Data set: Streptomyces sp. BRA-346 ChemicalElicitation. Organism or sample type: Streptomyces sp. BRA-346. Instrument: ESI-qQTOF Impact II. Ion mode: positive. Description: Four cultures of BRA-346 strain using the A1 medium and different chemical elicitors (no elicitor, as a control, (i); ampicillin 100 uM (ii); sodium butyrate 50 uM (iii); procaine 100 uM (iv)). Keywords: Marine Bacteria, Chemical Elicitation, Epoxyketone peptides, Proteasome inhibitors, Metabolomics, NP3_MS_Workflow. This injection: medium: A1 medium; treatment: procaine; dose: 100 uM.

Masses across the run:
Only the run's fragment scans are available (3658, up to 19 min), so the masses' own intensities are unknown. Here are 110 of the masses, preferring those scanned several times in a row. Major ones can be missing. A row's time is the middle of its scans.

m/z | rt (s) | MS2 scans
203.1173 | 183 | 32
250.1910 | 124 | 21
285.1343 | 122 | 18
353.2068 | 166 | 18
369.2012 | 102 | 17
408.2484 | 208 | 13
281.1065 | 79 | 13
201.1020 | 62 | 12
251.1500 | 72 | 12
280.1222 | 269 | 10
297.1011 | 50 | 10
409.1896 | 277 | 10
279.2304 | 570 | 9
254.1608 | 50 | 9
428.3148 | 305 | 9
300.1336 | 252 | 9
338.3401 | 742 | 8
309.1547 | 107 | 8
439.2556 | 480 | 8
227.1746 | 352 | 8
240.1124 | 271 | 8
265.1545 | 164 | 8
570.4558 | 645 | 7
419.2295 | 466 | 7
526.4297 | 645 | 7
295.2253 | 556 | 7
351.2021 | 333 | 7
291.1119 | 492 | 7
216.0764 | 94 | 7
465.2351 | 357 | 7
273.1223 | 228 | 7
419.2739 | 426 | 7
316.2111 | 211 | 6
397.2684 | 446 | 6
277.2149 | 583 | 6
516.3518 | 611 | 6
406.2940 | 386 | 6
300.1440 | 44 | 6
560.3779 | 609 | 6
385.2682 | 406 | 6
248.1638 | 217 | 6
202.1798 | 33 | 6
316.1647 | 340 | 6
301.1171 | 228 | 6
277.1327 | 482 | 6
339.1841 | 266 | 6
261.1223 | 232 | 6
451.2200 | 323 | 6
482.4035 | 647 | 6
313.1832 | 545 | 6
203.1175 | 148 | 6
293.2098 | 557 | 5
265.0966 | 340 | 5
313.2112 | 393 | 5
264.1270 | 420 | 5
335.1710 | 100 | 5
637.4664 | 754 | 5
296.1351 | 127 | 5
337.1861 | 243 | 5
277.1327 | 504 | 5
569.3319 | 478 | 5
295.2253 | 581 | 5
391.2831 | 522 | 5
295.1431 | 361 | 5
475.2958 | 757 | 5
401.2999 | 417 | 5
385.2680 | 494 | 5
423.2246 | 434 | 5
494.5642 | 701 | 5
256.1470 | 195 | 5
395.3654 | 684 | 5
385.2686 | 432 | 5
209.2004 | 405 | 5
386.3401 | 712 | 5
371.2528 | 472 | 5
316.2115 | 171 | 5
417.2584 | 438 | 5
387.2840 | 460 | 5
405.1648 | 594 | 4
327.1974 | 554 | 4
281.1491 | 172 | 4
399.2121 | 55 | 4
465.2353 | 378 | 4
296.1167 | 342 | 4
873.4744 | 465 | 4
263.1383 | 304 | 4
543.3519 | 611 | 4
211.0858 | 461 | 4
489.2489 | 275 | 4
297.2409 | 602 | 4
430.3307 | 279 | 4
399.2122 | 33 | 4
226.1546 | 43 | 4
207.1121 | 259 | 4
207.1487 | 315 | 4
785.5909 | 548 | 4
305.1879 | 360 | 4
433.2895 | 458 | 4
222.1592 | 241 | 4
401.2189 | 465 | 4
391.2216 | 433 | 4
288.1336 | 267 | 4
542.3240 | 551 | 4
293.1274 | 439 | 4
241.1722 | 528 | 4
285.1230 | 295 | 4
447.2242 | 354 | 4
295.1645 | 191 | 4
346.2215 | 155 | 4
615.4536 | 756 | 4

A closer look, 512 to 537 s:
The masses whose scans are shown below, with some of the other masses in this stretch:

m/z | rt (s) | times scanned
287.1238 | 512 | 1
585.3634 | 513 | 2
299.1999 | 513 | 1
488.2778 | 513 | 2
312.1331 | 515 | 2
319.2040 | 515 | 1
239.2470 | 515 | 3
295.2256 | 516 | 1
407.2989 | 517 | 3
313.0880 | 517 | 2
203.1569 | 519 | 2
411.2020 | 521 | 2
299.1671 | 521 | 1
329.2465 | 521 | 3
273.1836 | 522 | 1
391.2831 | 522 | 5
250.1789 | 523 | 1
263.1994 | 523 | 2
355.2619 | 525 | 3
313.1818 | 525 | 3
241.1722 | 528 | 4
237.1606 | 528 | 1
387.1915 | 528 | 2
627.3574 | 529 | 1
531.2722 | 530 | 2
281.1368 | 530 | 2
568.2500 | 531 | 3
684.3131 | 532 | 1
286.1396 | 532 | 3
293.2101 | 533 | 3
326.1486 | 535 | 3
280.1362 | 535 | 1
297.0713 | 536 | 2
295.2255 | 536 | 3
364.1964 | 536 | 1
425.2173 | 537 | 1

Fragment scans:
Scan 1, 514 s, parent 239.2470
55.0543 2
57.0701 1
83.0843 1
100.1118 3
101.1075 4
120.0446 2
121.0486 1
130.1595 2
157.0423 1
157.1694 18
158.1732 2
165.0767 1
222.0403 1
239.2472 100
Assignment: Ion C15H31N2+, likely [M+H]+ of C15H30N2; structure open. (p = 0.83).
Possible structures for C15H30N2 [M+H]+ (probability):
CCCCN(C=NC1CCCCC1)CCCC (in silico), p=18%
something else, p=82%
Annotated peaks:
55.0543: C4H7+ (loss of C11H24N2)
57.0701: C4H9+ (loss of C11H22N2)
83.0843: C6H11+ (loss of C9H20N2)
100.1118: C6H14N+ (loss of C9H17N)
101.1075: C5H13N2+ (loss of C10H18)
130.1595: C8H20N+ (loss of C7H11N)
157.1694: C9H21N2+ (loss of C6H10)
239.2472: C15H31N2+ (precursor)

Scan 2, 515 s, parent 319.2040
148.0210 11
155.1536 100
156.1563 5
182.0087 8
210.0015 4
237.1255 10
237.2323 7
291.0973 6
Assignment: Low-mass fragments fit 155.1536 C9H19N2+. Tentative formulas, best first: C15H31N2O3S+, score 0.16. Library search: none.

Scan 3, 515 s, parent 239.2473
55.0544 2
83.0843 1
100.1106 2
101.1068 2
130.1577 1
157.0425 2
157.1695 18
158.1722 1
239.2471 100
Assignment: Ion C15H31N2+, likely [M+H]+ of C15H30N2; structure open. (p = 0.86). Likely class: Organonitrogen compounds.
Possible structures for C15H30N2 [M+H]+ (probability):
CCCCN(C=NC1CCCCC1)CCCC (in silico), p=18%
something else, p=82%
Annotated peaks:
55.0544: C4H7+ (loss of C11H24N2)
83.0843: C6H11+ (loss of C9H20N2)
100.1106: C6H14N+ (loss of C9H17N)
101.1068: C5H13N2+ (loss of C10H18)
130.1577: C8H20N+ (loss of C7H11N)
157.1695: C9H21N2+ (loss of C6H10)
239.2471: C15H31N2+ (precursor)

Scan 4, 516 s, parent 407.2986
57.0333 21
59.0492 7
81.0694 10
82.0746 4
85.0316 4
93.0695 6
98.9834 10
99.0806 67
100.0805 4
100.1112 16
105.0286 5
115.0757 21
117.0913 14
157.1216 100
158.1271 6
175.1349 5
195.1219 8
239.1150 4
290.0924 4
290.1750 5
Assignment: Ion C21H43O7+, likely [M+H]+ of C21H42O7; structure open. (p = 0.93).
Possible structures (probability):
C=CCOCC(C)OCC(C)OCC(C)OCC(C)OCC(C)OCC(C)O as [M+H]+, p=27%
PPG (7), CC(O)COC(C)COC(C)COC(C)COC(C)COC(C)COC(C)CO as [M+H-H2O]+, p=4%
something else, p=69%
Annotated peaks:
57.0333: C3H5O+
59.0492: C3H7O+
81.0694: C6H9+
93.0695: C7H9+
99.0806: C6H11O+
115.0757: C6H11O2+
117.0913: C6H13O2+
157.1216: C9H17O2+
195.1219: C8H19O5+

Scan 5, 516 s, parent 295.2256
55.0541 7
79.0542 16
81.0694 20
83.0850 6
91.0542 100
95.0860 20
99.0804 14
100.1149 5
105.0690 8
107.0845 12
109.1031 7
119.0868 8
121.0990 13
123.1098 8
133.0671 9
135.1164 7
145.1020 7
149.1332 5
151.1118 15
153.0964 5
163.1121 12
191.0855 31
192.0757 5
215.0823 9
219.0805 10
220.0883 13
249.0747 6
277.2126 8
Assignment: The ion is C18H31O3+. (p = 1.00).
Annotated peaks:
55.0541: C4H7+
79.0542: C6H7+
81.0694: C6H9+
83.0850: C6H11+
91.0542: C7H7+
95.0860: C7H11+
99.0804: C6H11O+ (loss of C12H20O2)
105.0690: C8H9+ (loss of C10H22O3)
107.0845: C8H11+ (loss of C10H20O3)
135.1164: C10H15+ (loss of C8H16O3)
149.1332: C11H17+ (loss of C7H14O3)
151.1118: C10H15O+ (loss of C8H16O2)
163.1121: C11H15O+ (loss of C7H16O2)

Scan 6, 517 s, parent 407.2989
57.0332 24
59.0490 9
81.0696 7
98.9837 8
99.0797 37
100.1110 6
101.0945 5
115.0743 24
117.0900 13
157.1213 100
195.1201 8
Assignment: Ion C21H43O7+, likely [M+H]+ of C21H42O7; structure open. (p = 0.94).
Possible structures (probability):
C=CCOCC(C)OCC(C)OCC(C)OCC(C)OCC(C)OCC(C)O as [M+H]+, p=27%
PPG (7), CC(O)COC(C)COC(C)COC(C)COC(C)COC(C)COC(C)CO as [M+H-H2O]+, p=4%
something else, p=69%
Annotated peaks:
57.0332: C3H5O+
59.0490: C3H7O+
81.0696: C6H9+
99.0797: C6H11O+
101.0945: C6H13O+
115.0743: C6H11O2+
117.0900: C6H13O2+
157.1213: C9H17O2+

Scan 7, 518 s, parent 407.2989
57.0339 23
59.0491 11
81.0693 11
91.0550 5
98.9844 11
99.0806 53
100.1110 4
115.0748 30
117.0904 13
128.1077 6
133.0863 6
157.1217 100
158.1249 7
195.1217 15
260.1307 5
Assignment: Ion C21H43O7+, likely [M+H]+ of C21H42O7; structure open. (p = 0.93).
Possible structures (probability):
C=CCOCC(C)OCC(C)OCC(C)OCC(C)OCC(C)OCC(C)O as [M+H]+, p=27%
PPG (7), CC(O)COC(C)COC(C)COC(C)COC(C)COC(C)COC(C)CO as [M+H-H2O]+, p=4%
something else, p=69%
Annotated peaks:
57.0339: C3H5O+
59.0491: C3H7O+
81.0693: C6H9+
91.0550: C7H7+
99.0806: C6H11O+
115.0748: C6H11O2+
117.0904: C6H13O2+
133.0863: C6H13O3+
157.1217: C9H17O2+
195.1217: C8H19O5+

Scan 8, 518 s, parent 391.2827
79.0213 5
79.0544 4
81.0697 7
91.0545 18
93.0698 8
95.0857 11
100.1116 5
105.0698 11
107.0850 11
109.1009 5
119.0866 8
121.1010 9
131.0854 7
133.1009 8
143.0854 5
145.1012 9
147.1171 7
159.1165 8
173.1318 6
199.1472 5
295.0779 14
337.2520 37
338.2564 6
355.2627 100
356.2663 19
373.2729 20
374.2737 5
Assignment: The ion is C24H39O4+. (p = 1.00). Likely class: Steroids and steroid derivatives.
Annotated peaks:
79.0544: C6H7+
81.0697: C6H9+
91.0545: C7H7+
93.0698: C7H9+
95.0857: C7H11+
105.0698: C8H9+
107.0850: C8H11+
109.1009: C8H13+
121.1010: C9H13+
131.0854: C10H11+
133.1009: C10H13+
143.0854: C11H11+
145.1012: C11H13+
147.1171: C11H15+
159.1165: C12H15+
173.1318: C13H17+
199.1472: C15H19+ (loss of C9H20O4)
337.2520: C24H33O+ (loss of 3 H2O)
355.2627: C24H35O2+ (loss of 2 H2O)
373.2729: C24H37O3+ (loss of H2O)

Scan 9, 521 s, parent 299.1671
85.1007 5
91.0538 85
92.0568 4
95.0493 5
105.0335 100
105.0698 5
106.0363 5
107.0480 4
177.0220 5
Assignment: Best ion formula, uncertain: C16H27O3S+. A better scan would help confirm this. (p = 0.70).
Possible structures for C16H26O3S [M+H]+ (probability):
4-decylbenzenesulfonic acid, CCCCCCCCCCc1ccc(S(=O)(=O)O)cc1, p=29%
something else, p=71%
Annotated peaks:
85.1007: C6H13+
91.0538: C7H7+
95.0493: C6H7O+
105.0335: C7H5O+
105.0698: C8H9+ (loss of C8H18O3S)
107.0480: C7H7O+ (loss of C9H20O2S)

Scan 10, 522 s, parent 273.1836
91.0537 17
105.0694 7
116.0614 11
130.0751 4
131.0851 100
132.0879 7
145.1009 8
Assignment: Ion C18H25O2+, likely [M+H]+ of C18H24O2; structure open. (p = 0.92).
Annotated peaks:
91.0537: C7H7+ (loss of C11H18O2)
105.0694: C8H9+ (loss of C10H16O2)
116.0614: C9H8+•
131.0851: C10H11+ (loss of C8H14O2)
145.1009: C11H13+ (loss of C7H12O2)

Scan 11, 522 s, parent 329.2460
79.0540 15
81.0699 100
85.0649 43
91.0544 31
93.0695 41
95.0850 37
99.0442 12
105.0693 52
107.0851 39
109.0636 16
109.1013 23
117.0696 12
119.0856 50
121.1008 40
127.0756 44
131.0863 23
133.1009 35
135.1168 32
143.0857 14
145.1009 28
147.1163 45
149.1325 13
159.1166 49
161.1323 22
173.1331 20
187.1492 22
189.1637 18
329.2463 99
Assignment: The ion is C22H33O2+. (p = 1.00). Likely class: Steroids and steroid derivatives.
Annotated peaks:
79.0540: C6H7+
81.0699: C6H9+
85.0649: C5H9O+
91.0544: C7H7+
93.0695: C7H9+
95.0850: C7H11+
99.0442: C5H7O2+
105.0693: C8H9+
107.0851: C8H11+
109.0636: C7H9O+
109.1013: C8H13+
117.0696: C9H9+
119.0856: C9H11+
121.1008: C9H13+
127.0756: C7H11O2+
131.0863: C10H11+ (loss of C12H22O2)
133.1009: C10H13+ (loss of C12H20O2)
135.1168: C10H15+ (loss of C12H18O2)
143.0857: C11H11+ (loss of C11H22O2)
145.1009: C11H13+ (loss of C11H20O2)
147.1163: C11H15+ (loss of C11H18O2)
149.1325: C11H17+ (loss of C11H16O2)
159.1166: C12H15+ (loss of C10H18O2)
161.1323: C12H17+ (loss of C10H16O2)
173.1331: C13H17+ (loss of C9H16O2)
189.1637: C14H21+ (loss of C8H12O2)
329.2463: C22H33O2+ (precursor)

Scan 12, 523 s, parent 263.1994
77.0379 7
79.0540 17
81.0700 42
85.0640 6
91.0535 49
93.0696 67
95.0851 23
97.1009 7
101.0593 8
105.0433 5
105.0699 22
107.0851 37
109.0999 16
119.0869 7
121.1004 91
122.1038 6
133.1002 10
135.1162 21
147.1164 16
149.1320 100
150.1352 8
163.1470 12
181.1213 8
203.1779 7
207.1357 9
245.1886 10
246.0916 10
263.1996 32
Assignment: The ion is C17H27O2+. (p = 1.00).
Annotated peaks:
77.0379: C6H5+ (loss of C11H22O2)
79.0540: C6H7+ (loss of C11H20O2)
81.0700: C6H9+ (loss of C11H18O2)
85.0640: C5H9O+ (loss of C12H18O)
91.0535: C7H7+ (loss of C10H20O2)
93.0696: C7H9+ (loss of C10H18O2)
95.0851: C7H11+ (loss of C10H16O2)
97.1009: C7H13+ (loss of C10H14O2)
101.0593: C5H9O2+ (loss of C12H18)
105.0699: C8H9+ (loss of C9H18O2)
107.0851: C8H11+ (loss of C9H16O2)
109.0999: C8H13+ (loss of C9H14O2)
121.1004: C9H13+ (loss of C8H14O2)
133.1002: C10H13+ (loss of C7H14O2)
135.1162: C10H15+ (loss of C7H12O2)
147.1164: C11H15+ (loss of C6H12O2)
149.1320: C11H17+ (loss of C6H10O2)
163.1470: C12H19+ (loss of C5H8O2)
181.1213: C11H17O2+ (loss of C6H10)
203.1779: C15H23+ (loss of C2H4O2)
207.1357: C13H19O2+ (loss of C4H8)
245.1886: C17H25O+ (loss of H2O)
263.1996: C17H27O2+ (precursor)

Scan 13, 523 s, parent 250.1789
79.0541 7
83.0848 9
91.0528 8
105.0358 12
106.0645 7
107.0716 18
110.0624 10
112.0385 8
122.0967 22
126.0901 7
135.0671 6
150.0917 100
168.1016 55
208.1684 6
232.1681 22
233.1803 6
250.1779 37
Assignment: Ion C15H24NO2+, likely [M+H]+ of C15H23NO2; structure open. (p = 0.94).
Possible structures for C15H23NO2 [M+H]+ (probability):
CC1(C)CC(=O)C(C=NC2CCCCC2)=C(O)C1, p=26%
CN(C)C=C1C(=O)CC(C2CCCCC2)CC1=O, p=4%
something else, p=70%
Annotated peaks:
79.0541: C6H7+ (loss of C9H17NO2)
83.0848: C6H11+ (loss of C9H13NO2)
91.0528: C7H7+ (loss of C8H17NO2)
106.0645: C7H8N+ (loss of C8H16O2)
107.0716: C7H9N+•
112.0385: C5H6NO2+ (loss of C10H18)
122.0967: C8H12N+ (loss of C7H12O2)
126.0901: C7H12NO+ (loss of C8H12O)
150.0917: C9H12NO+ (loss of C6H12O)
168.1016: C9H14NO2+ (loss of C6H10)
208.1684: C13H22NO+ (loss of C2H2O)
232.1681: C15H22NO+ (loss of H2O)
250.1779: C15H24NO2+ (precursor)

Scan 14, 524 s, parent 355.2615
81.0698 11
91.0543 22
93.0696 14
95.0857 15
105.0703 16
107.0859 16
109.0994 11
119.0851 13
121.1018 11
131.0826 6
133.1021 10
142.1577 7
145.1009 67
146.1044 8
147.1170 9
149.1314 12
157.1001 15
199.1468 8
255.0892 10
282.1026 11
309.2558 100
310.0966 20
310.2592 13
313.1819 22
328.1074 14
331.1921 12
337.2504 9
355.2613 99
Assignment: The ion is C24H35O2+. May be an in-source fragment. (p = 0.99).
Annotated peaks:
81.0698: C6H9+
91.0543: C7H7+
93.0696: C7H9+
95.0857: C7H11+
105.0703: C8H9+
107.0859: C8H11+
119.0851: C9H11+
121.1018: C9H13+
145.1009: C11H13+
147.1170: C11H15+
149.1314: C11H17+
157.1001: C12H13+ (loss of C12H22O2)
199.1468: C15H19+ (loss of C9H16O2)
309.2558: C23H33+ (loss of CH2O2)
337.2504: C24H33O+ (loss of H2O)
355.2613: C24H35O2+ (precursor)

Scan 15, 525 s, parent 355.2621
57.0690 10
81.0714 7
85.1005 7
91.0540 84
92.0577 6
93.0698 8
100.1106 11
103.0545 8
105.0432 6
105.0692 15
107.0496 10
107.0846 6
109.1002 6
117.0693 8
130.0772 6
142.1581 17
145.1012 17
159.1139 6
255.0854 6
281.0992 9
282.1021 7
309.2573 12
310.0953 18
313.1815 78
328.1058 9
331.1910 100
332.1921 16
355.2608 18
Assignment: Best ion formula, uncertain: C24H35O2+. May be an in-source fragment. Some main peaks are unassigned, so the spectrum may be mixed.

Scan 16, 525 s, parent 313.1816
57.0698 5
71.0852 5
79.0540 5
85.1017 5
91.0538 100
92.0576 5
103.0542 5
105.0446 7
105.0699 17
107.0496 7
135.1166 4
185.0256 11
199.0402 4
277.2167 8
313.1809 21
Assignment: [M+H]+ of C17H28O3S; probably 4-undecylbenzenesulfonic acid, CCCCCCCCCCCc1ccc(S(=O)(=O)O)cc1 or a near isomer. (p = 0.71). Likely class: Benzene and substituted derivatives.
Annotated peaks:
57.0698: C4H9+
71.0852: C5H11+
79.0540: C6H7+
85.1017: C6H13+
91.0538: C7H7+
103.0542: C8H7+
105.0699: C8H9+
107.0496: C7H7O+
135.1166: C10H15+ (loss of C7H14O3S)
185.0256: C8H9O3S+ (loss of C9H20)
199.0402: C9H11O3S+ (loss of C8H18)
313.1809: C17H29O3S+ (precursor)

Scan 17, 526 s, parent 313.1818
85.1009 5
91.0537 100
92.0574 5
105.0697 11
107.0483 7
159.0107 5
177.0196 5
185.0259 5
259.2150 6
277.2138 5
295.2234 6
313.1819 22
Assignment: [M+H]+ of C17H28O3S; probably 4-undecylbenzenesulfonic acid, CCCCCCCCCCCc1ccc(S(=O)(=O)O)cc1 or a near isomer. (p = 0.73).
Annotated peaks:
85.1009: C6H13+
91.0537: C7H7+
105.0697: C8H9+
107.0483: C7H7O+
159.0107: C6H7O3S+ (loss of C11H22)
185.0259: C8H9O3S+ (loss of C9H20)
313.1819: C17H29O3S+ (precursor)

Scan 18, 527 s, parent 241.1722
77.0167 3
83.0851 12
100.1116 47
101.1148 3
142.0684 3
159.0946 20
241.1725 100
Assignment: [M+H]+, C13H24N2S, S=C(NC1CCCCC1)NC1CCCCC1, N,N'-Dicyclohexylthiourea [level 2] Isomers are not excluded.
Annotated peaks:
83.0851: C6H11+ from *C1CCCCC1
100.1116: C6H14N+ from *NC1CCCCC1
159.0946: C7H15N2S+ from *NC(=S)NC1CCCCC1
241.1725: C13H25N2S+ (precursor)

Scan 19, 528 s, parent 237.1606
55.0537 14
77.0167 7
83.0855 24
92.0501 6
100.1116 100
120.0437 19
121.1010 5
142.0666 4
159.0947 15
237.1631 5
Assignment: Tentatively Procaine, CCN(CC)CCOC(=O)c1ccc(N)cc1 (C13H20N2O2, [M+H]+). A better scan would help confirm this. (p = 0.54).
Possible structures for C13H20N2O2 [M+H]+ (probability):
Procaine, CCN(CC)CCOC(=O)c1ccc(N)cc1, p=54%
something else, p=46%
Annotated peaks:
55.0537: C4H7+ (loss of C9H14N2O2)
83.0855: C6H11+ (loss of C7H10N2O2)
92.0501: C6H6N+ (loss of C7H15NO2)
100.1116: C6H14N+ (loss of C7H7NO2)
120.0437: C7H6NO+ (loss of C6H15NO)
121.1010: C9H13+ (loss of C4H8N2O2)

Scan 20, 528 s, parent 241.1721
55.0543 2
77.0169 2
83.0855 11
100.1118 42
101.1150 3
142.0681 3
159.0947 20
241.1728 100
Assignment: N,N'-Dicyclohexylthiourea, C13H24N2S, [M+H]+, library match (level 2). SMILES S=C(NC1CCCCC1)NC1CCCCC1 Isomers are not excluded.
Annotated peaks:
55.0543: C4H7+ (loss of C9H18N2S)
83.0855: C6H11+ from *C1CCCCC1
100.1118: C6H14N+ from *NC1CCCCC1
159.0947: C7H15N2S+ from *NC(=S)NC1CCCCC1
241.1728: C13H25N2S+ (precursor)

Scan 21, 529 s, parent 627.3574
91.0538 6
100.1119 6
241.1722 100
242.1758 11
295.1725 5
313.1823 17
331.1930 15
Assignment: Low-mass fragments fit 100.1119 C6H14N+, 91.0538 C7H7+. No confident formula. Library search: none.

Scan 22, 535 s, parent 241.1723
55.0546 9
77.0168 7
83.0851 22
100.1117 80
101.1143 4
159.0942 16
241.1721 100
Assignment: C13H24N2S, seen as [M+H]+. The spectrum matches N,N'-Dicyclohexylthiourea, S=C(NC1CCCCC1)NC1CCCCC1 (MSI level 2).
Annotated peaks:
55.0546: C4H7+ (loss of C9H18N2S)
83.0851: C6H11+ from *C1CCCCC1
100.1117: C6H14N+ from *NC1CCCCC1
159.0942: C7H15N2S+ from *NC(=S)NC1CCCCC1
241.1721: C13H25N2S+ (precursor)

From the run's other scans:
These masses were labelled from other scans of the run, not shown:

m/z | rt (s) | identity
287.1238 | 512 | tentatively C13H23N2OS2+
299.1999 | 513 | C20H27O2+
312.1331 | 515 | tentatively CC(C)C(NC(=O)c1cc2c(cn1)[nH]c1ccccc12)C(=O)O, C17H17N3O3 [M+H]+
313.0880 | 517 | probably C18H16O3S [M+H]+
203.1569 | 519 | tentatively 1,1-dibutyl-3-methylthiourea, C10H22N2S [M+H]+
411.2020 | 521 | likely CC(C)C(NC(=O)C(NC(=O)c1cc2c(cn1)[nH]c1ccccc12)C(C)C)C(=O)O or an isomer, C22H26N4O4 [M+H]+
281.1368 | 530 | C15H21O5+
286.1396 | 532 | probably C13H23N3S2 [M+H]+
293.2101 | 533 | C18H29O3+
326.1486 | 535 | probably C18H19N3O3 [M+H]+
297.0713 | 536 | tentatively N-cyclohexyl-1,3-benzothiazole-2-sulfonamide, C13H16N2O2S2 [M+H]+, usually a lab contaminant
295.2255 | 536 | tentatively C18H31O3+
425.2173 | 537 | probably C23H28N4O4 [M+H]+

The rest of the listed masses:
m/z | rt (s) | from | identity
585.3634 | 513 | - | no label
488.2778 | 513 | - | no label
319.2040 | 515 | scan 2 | no label
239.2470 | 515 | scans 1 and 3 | probably C15H30N2 [M+H]+
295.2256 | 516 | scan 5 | C18H31O3+
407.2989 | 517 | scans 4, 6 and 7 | probably C21H42O7 [M+H]+
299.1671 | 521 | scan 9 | tentatively C16H27O3S+
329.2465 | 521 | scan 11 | C22H33O2+
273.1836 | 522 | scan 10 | probably C18H24O2 [M+H]+
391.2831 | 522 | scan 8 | C24H39O4+
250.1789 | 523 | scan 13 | probably C15H23NO2 [M+H]+
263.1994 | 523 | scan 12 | C17H27O2+
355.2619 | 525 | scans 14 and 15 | C24H35O2+
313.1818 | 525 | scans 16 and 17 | likely 4-undecylbenzenesulfonic acid or an isomer, C17H28O3S [M+H]+, usually a lab contaminant
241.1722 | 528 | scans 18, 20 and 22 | putatively N,N'-Dicyclohexylthiourea, C13H24N2S [M+H]+, usually a lab contaminant
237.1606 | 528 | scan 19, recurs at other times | tentatively Procaine, C13H20N2O2 [M+H]+ (perhaps background, or a peak's tail)
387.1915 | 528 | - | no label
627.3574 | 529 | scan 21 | no label
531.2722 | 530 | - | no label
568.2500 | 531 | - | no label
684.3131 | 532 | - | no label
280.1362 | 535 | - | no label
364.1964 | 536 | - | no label